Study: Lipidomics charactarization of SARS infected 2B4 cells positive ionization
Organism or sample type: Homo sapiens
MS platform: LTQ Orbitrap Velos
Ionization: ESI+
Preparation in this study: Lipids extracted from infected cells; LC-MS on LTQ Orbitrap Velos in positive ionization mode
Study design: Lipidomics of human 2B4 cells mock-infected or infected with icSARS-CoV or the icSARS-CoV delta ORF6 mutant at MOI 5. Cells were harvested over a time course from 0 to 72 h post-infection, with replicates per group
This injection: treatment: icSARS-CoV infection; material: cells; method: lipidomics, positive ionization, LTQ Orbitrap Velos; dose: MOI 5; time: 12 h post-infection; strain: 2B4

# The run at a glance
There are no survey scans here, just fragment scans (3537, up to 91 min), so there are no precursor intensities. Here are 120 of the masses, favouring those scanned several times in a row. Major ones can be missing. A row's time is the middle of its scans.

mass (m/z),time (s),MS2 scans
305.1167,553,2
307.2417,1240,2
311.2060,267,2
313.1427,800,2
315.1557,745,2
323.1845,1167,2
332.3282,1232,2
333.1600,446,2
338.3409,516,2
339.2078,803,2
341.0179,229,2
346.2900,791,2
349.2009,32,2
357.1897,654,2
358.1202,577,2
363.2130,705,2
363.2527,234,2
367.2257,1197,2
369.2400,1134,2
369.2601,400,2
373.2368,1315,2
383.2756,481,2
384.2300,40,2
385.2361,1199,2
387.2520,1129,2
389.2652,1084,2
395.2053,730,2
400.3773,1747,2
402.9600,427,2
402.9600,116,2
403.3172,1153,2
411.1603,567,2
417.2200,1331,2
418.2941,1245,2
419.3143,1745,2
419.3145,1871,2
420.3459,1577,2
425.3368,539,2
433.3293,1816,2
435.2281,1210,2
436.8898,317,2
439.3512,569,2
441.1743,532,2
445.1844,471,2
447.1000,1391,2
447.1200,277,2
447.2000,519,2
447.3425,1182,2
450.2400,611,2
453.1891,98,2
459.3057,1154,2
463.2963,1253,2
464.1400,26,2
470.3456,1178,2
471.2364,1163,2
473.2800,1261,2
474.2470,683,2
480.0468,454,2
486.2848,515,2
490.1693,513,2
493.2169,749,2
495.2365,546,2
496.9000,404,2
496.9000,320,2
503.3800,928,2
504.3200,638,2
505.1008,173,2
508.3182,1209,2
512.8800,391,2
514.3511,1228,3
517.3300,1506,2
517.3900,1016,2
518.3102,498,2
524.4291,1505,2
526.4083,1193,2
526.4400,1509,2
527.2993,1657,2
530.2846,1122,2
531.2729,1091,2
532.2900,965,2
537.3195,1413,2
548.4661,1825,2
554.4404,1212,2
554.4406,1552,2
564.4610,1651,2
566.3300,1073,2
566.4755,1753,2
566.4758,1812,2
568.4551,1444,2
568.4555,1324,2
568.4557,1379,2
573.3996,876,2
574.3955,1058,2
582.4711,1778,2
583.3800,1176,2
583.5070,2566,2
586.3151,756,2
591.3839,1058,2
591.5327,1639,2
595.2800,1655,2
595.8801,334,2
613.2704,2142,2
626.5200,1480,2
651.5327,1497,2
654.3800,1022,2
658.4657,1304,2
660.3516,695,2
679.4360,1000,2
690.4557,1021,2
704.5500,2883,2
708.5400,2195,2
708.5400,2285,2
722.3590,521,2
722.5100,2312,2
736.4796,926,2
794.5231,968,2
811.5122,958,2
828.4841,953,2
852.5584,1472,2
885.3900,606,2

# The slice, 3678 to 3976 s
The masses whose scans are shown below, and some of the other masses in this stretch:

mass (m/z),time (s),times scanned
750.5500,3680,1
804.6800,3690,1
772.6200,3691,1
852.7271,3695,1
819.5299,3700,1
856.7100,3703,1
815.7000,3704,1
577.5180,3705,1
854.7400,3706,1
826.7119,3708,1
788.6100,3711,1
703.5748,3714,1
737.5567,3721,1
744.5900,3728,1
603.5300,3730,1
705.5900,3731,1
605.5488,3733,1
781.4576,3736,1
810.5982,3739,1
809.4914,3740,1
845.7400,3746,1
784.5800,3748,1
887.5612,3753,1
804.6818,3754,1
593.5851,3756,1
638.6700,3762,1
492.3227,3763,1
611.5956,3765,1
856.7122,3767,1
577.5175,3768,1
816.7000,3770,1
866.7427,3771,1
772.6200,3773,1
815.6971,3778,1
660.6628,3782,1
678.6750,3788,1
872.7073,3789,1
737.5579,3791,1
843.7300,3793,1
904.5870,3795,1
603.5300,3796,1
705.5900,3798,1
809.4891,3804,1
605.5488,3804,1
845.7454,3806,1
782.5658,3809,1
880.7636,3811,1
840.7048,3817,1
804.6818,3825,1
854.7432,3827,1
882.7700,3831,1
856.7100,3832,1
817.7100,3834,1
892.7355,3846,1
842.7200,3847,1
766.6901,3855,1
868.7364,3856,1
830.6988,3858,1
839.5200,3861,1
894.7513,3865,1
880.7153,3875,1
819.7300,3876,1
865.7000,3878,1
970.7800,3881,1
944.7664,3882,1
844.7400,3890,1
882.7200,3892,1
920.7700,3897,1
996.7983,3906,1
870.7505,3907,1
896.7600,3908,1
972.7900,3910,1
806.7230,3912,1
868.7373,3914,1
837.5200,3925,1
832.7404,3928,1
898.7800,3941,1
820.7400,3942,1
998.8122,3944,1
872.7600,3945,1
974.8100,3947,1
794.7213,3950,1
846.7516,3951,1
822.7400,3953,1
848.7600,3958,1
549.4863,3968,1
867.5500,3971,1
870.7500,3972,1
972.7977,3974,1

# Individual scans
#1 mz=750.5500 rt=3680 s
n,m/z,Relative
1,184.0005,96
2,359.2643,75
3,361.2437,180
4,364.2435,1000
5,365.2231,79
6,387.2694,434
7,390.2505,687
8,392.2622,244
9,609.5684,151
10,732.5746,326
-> Candidate ion formulas, none certain: C43H76NO9+, score 0.67. Assuming C43H76NO9+: fragment formulas: 392.2622 C19H38NO7+, 390.2505 C19H36NO7+, 387.2694 C28H35O+. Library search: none.

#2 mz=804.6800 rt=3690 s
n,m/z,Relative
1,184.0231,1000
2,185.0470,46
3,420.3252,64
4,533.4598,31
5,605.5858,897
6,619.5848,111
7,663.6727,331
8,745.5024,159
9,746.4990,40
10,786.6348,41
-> Best ion formula, uncertain: C46H95NO7P+. This scan alone may not settle the call.

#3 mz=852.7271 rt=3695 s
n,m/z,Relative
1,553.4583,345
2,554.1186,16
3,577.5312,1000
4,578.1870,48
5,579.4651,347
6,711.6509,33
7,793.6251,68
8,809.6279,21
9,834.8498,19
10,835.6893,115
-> Best ion formula, uncertain: C51H98NO8+. This scan alone may not settle the call.

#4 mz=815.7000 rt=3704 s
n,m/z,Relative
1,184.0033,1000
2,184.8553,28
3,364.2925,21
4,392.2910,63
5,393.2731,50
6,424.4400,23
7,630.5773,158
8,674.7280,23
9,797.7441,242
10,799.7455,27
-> Best ion formula, uncertain: C47H96N2O6P+. This scan alone may not settle the call.

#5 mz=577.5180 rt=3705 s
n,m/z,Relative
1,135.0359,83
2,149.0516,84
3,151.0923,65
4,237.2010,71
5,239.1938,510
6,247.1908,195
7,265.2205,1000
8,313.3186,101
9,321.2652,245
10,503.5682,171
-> Best ion formula, uncertain: C37H69O4+. This scan alone may not settle the call.

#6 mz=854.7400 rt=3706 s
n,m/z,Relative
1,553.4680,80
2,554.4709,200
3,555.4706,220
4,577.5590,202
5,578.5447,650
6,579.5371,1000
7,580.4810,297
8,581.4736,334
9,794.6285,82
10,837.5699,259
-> Ion formula C51H100NO8+; adduct and structure open. Class: Glycerolipids. This scan alone may not settle the call.
Annotated peaks:
- 579.5371 = C37H71O4+
- 580.4810 = C31H66NO8+
- 581.4736 = C35H65O6+

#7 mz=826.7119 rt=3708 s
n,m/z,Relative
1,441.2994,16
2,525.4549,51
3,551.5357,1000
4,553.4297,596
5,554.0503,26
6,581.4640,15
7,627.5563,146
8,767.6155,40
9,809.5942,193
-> Ion formula C49H96NO8+; adduct and structure open. This scan alone may not settle the call.
Annotated peaks:
- 551.5357 = C36H71O3+
- 553.4297 = C32H59NO6+•
- 627.5563 = C38H75O6+ (loss of C11H21NO2)

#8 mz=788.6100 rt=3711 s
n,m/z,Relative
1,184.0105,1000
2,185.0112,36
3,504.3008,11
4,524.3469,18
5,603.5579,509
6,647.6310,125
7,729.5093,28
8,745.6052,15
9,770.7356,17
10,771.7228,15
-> Best ion formula, uncertain: C44H87NO8P+. This scan alone may not settle the call.

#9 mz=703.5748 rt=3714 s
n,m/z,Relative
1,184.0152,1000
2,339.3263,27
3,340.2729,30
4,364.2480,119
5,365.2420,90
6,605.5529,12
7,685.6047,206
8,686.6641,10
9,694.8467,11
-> Candidate ion formulas, none certain: C39H80N2O6P+, score 0.15. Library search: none.

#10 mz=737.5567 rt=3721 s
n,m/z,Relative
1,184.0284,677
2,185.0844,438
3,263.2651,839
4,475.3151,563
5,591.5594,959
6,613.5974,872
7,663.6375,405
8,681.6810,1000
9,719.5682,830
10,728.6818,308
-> Best ion formula, uncertain: C42H78N2O6P+. This scan alone may not settle the call.

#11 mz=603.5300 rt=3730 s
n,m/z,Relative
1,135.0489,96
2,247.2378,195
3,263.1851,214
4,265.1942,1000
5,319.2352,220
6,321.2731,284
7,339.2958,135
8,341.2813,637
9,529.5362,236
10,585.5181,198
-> Neutral losses: H2O to 585.5181. Candidate ion formulas, none certain: C34H71N2O6+, score 0.73. If right, neutral C34H70N2O6, [M+H]+. Assuming C34H71N2O6+: fragments: 585.5181 C34H69N2O5+, 321.2731 C16H37N2O4+, 265.1942 C20H25+, 263.1851 C13H27O5+, 247.2378 C13H31N2O2+. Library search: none.

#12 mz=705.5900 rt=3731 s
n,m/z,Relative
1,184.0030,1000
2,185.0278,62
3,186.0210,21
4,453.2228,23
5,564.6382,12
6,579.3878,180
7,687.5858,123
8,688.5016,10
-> Candidate ion formulas, none certain: C46H77N2O3+, score 0.09. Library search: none.

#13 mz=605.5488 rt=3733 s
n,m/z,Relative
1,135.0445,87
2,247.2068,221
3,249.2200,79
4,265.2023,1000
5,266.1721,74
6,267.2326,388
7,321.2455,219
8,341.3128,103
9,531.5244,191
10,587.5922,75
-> Best ion formula, uncertain: C39H73O4+.

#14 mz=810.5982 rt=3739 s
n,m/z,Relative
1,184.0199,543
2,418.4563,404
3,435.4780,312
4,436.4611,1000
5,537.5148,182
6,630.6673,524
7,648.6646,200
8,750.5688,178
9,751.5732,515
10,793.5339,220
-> Best ion formula, uncertain: C46H85NO8P+. This scan alone may not settle the call.

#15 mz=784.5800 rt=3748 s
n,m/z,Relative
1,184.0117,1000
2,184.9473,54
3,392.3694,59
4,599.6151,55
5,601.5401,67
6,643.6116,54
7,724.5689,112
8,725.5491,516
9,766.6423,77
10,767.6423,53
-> Best ion formula, uncertain: C44H83NO8P+. This scan alone may not settle the call.
Annotated peaks:
- 184.9473 = C2H2O8P+
- 599.6151 = C42H79O+ (loss of C2H4NO7P)
- 725.5491 = C42H78O7P+ (loss of C2H5NO)

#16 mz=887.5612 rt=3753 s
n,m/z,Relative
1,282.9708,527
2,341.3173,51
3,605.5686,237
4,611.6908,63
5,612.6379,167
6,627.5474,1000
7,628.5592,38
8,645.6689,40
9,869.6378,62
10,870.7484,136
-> C45H85NaO13P+; most likely C45H85O13P as [M+Na]+. No structure assigned. Class: Glycerophospholipids. This scan alone may not settle the call.
Annotated peaks:
- 605.5686 = C43H73O+

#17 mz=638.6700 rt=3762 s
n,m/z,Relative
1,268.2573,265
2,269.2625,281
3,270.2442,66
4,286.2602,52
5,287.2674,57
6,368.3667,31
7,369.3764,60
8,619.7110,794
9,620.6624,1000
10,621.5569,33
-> Ion formula C42H86NO2+; adduct and structure open. The selected precursor is its M+2 isotope peak.

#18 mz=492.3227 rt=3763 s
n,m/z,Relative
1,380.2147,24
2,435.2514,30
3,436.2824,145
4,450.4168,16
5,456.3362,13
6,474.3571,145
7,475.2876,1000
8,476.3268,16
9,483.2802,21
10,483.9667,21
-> Best ion formula, uncertain: C28H47NO4P+. Another ion of the same compound would help confirm this.

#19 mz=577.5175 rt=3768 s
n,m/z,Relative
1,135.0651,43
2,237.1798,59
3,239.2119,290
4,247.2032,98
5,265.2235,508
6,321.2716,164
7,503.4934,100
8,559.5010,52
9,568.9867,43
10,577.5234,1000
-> No formula scored well. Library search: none.

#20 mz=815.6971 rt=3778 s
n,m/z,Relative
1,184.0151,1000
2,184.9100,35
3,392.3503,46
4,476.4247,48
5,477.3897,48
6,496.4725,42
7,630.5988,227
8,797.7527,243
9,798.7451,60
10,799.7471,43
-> Likely the lipid SM 42:1;O2 (C47H96N2O6P, [M]+).
Annotated peaks:
- 184.0151 = C7H7NO3P+
- 392.3503 = C25H46NO2+
- 476.4247 = C27H59NO3P+
- 496.4725 = C31H62NO3+

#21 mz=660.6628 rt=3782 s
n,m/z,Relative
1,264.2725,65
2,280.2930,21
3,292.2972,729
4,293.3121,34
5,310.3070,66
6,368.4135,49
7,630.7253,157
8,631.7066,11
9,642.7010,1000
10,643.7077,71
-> Best ion formula, uncertain: C44H86NO2+. Some main peaks are unassigned, so the spectrum may be mixed.

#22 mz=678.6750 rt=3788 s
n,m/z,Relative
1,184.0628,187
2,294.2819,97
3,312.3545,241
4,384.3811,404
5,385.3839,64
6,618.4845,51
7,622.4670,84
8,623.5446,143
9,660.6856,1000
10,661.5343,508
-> Best ion formula, uncertain: C44H88NO3+. This scan alone may not settle the call.

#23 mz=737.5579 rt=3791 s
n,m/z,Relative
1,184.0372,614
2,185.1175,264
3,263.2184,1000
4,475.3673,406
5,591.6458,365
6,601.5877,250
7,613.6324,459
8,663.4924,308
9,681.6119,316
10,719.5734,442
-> Best ion formula, uncertain: C42H78N2O6P+. This scan alone may not settle the call.

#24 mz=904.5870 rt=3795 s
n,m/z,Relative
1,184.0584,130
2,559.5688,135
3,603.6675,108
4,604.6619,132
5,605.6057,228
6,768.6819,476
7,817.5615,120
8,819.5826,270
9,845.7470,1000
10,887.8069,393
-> Best ion formula, uncertain: C47H87NO13P+. Some main peaks are unassigned, so the spectrum may be mixed.

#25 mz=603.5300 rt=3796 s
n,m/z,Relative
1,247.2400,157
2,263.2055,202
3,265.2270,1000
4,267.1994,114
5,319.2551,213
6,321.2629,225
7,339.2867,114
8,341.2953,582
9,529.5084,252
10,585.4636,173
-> Best ion formula, uncertain: C39H71O4+. This scan alone may not settle the call. Some main peaks are unassigned, so the spectrum may be mixed.

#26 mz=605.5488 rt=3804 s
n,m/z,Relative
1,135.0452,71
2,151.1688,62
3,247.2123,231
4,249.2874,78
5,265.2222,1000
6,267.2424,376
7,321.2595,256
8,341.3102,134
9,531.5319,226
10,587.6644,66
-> Ion formula C39H73O4+; adduct and structure open. This scan alone may not settle the call.

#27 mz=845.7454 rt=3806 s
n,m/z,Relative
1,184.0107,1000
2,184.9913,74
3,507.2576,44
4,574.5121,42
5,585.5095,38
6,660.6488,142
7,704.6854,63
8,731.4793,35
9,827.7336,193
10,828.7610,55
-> Best ion formula, uncertain: C49H102N2O6P+. This scan alone may not settle the call.

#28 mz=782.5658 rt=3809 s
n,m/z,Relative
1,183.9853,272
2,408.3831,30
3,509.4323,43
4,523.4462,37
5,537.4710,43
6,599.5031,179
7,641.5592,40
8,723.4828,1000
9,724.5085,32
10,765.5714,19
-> Best ion formula, uncertain: C42H82NNaO8P+. This scan alone may not settle the call.

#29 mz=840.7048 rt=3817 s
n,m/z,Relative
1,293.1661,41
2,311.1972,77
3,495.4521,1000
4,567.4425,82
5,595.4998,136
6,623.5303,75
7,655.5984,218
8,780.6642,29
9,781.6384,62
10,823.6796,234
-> C53H94NO6+; most likely C53H90O6 as [M+NH4]+. No structure assigned.
Annotated peaks:
- 495.4521 = C35H59O+
- 567.4425 = C37H59O4+
- 655.5984 = C44H79O3+ (loss of C9H15NO3)
- 781.6384 = C50H85O6+ (loss of C3H9N)
- 823.6796 = C53H91O6+ (loss of NH3)

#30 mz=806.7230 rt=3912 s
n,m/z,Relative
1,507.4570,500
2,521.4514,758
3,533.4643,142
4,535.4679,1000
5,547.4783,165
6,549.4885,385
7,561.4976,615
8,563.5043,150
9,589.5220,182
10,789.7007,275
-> Ion formula C50H96NO6+; adduct and structure open.
Annotated peaks:
- 535.4679 = C34H63O4+
- 549.4885 = C35H65O4+
- 589.5220 = C38H69O4+
- 789.7007 = C50H93O6+ (loss of NH3)

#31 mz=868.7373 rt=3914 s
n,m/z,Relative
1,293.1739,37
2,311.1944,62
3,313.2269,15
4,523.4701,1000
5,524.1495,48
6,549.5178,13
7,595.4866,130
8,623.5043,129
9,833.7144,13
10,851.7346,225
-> Best ion formula, uncertain: C55H98NO6+. Class: Glycerolipids.
Annotated peaks:
- 523.4701 = C33H63O4+
- 623.5043 = C41H67O4+
- 851.7346 = C55H97NO5+•

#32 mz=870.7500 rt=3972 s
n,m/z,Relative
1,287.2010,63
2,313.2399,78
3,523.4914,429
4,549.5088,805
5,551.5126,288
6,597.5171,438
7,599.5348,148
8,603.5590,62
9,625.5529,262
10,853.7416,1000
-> Best ion formula, uncertain: C55H100NO6+.

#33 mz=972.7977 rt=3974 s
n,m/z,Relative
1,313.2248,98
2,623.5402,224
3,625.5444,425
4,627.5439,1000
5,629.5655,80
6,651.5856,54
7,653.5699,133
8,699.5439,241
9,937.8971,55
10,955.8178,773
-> Ion formula C63H106NO6+; adduct and structure open. Class: Glycerolipids.
Annotated peaks:
- 623.5402 = C42H71O3+
- 625.5444 = C41H71NO3+•
- 629.5655 = C45H73O+
- 651.5856 = C48H75+
- 653.5699 = C40H77O6+
- 699.5439 = C43H73NO6+•

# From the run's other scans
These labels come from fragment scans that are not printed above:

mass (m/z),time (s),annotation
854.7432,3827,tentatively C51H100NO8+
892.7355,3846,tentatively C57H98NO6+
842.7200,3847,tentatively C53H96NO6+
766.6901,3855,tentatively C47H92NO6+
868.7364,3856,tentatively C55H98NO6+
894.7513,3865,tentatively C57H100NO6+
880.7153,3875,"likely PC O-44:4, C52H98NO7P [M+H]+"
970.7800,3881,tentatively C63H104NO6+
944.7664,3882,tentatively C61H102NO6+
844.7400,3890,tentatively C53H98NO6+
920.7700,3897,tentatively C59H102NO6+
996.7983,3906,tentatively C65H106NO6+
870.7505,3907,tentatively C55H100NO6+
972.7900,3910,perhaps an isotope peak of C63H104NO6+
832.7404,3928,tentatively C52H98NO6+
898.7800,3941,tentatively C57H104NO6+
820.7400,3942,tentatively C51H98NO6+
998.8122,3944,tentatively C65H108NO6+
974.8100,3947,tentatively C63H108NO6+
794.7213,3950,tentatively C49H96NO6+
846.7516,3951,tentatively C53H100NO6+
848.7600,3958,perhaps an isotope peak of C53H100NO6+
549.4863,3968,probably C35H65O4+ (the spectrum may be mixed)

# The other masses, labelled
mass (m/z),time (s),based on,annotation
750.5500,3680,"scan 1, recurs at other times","no label (perhaps background, or a peak's tail)"
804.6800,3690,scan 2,tentatively C46H95NO7P+
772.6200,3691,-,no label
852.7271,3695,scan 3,tentatively C51H98NO8+
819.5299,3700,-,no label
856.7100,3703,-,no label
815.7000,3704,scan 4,tentatively C47H96N2O6P+
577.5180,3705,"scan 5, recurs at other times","tentatively C37H69O4+ (perhaps background, or a peak's tail)"
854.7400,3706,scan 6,probably C51H100NO8+
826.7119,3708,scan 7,probably C49H96NO8+
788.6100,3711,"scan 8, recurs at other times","tentatively C44H87NO8P+ (perhaps background, or a peak's tail)"
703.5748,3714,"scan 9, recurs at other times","no label (perhaps background, or a peak's tail)"
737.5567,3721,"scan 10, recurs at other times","tentatively C42H78N2O6P+ (perhaps background, or a peak's tail)"
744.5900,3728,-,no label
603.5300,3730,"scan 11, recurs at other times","no label (perhaps background, or a peak's tail)"
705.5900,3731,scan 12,no label
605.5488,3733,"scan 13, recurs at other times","tentatively C39H73O4+ (perhaps background, or a peak's tail)"
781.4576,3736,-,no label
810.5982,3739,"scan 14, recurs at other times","tentatively C46H85NO8P+ (perhaps background, or a peak's tail)"
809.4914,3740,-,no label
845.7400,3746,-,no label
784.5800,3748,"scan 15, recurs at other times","tentatively C44H83NO8P+ (perhaps background, or a peak's tail)"
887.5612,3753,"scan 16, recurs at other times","probably C45H85O13P [M+Na]+ (perhaps background, or a peak's tail)"
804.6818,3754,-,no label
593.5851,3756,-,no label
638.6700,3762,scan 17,perhaps an isotope peak of C42H86NO2+
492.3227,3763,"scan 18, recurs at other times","tentatively C28H47NO4P+ (perhaps background, or a peak's tail)"
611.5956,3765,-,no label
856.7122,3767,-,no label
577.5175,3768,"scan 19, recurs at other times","no label (perhaps background, or a peak's tail)"
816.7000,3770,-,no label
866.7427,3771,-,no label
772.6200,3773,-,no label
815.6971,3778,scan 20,"likely SM 42:1;O2, C47H96N2O6P [M]+"
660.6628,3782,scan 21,tentatively C44H86NO2+ (the spectrum may be mixed)
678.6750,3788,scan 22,tentatively C44H88NO3+
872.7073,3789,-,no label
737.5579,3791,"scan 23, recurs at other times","tentatively C42H78N2O6P+ (perhaps background, or a peak's tail)"
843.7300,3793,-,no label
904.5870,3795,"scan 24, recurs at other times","tentatively C47H87NO13P+ (the spectrum may be mixed) (perhaps background, or a peak's tail)"
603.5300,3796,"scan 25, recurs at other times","tentatively C39H71O4+ (the spectrum may be mixed) (perhaps background, or a peak's tail)"
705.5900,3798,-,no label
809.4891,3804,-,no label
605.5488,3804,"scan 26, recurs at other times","probably C39H73O4+ (perhaps background, or a peak's tail)"
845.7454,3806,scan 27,tentatively C49H102N2O6P+
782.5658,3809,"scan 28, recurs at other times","tentatively C42H82NNaO8P+ (perhaps background, or a peak's tail)"
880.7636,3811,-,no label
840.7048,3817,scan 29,probably C53H90O6 [M+NH4]+
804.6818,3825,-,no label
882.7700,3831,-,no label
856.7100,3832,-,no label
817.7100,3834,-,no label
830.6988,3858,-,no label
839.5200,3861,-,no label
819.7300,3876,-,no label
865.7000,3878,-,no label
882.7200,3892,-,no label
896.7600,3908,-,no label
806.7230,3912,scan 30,C50H96NO6+
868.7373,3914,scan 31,tentatively C55H98NO6+
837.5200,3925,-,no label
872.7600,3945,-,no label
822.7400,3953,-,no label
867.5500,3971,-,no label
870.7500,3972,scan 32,tentatively C55H100NO6+
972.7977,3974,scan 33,C63H106NO6+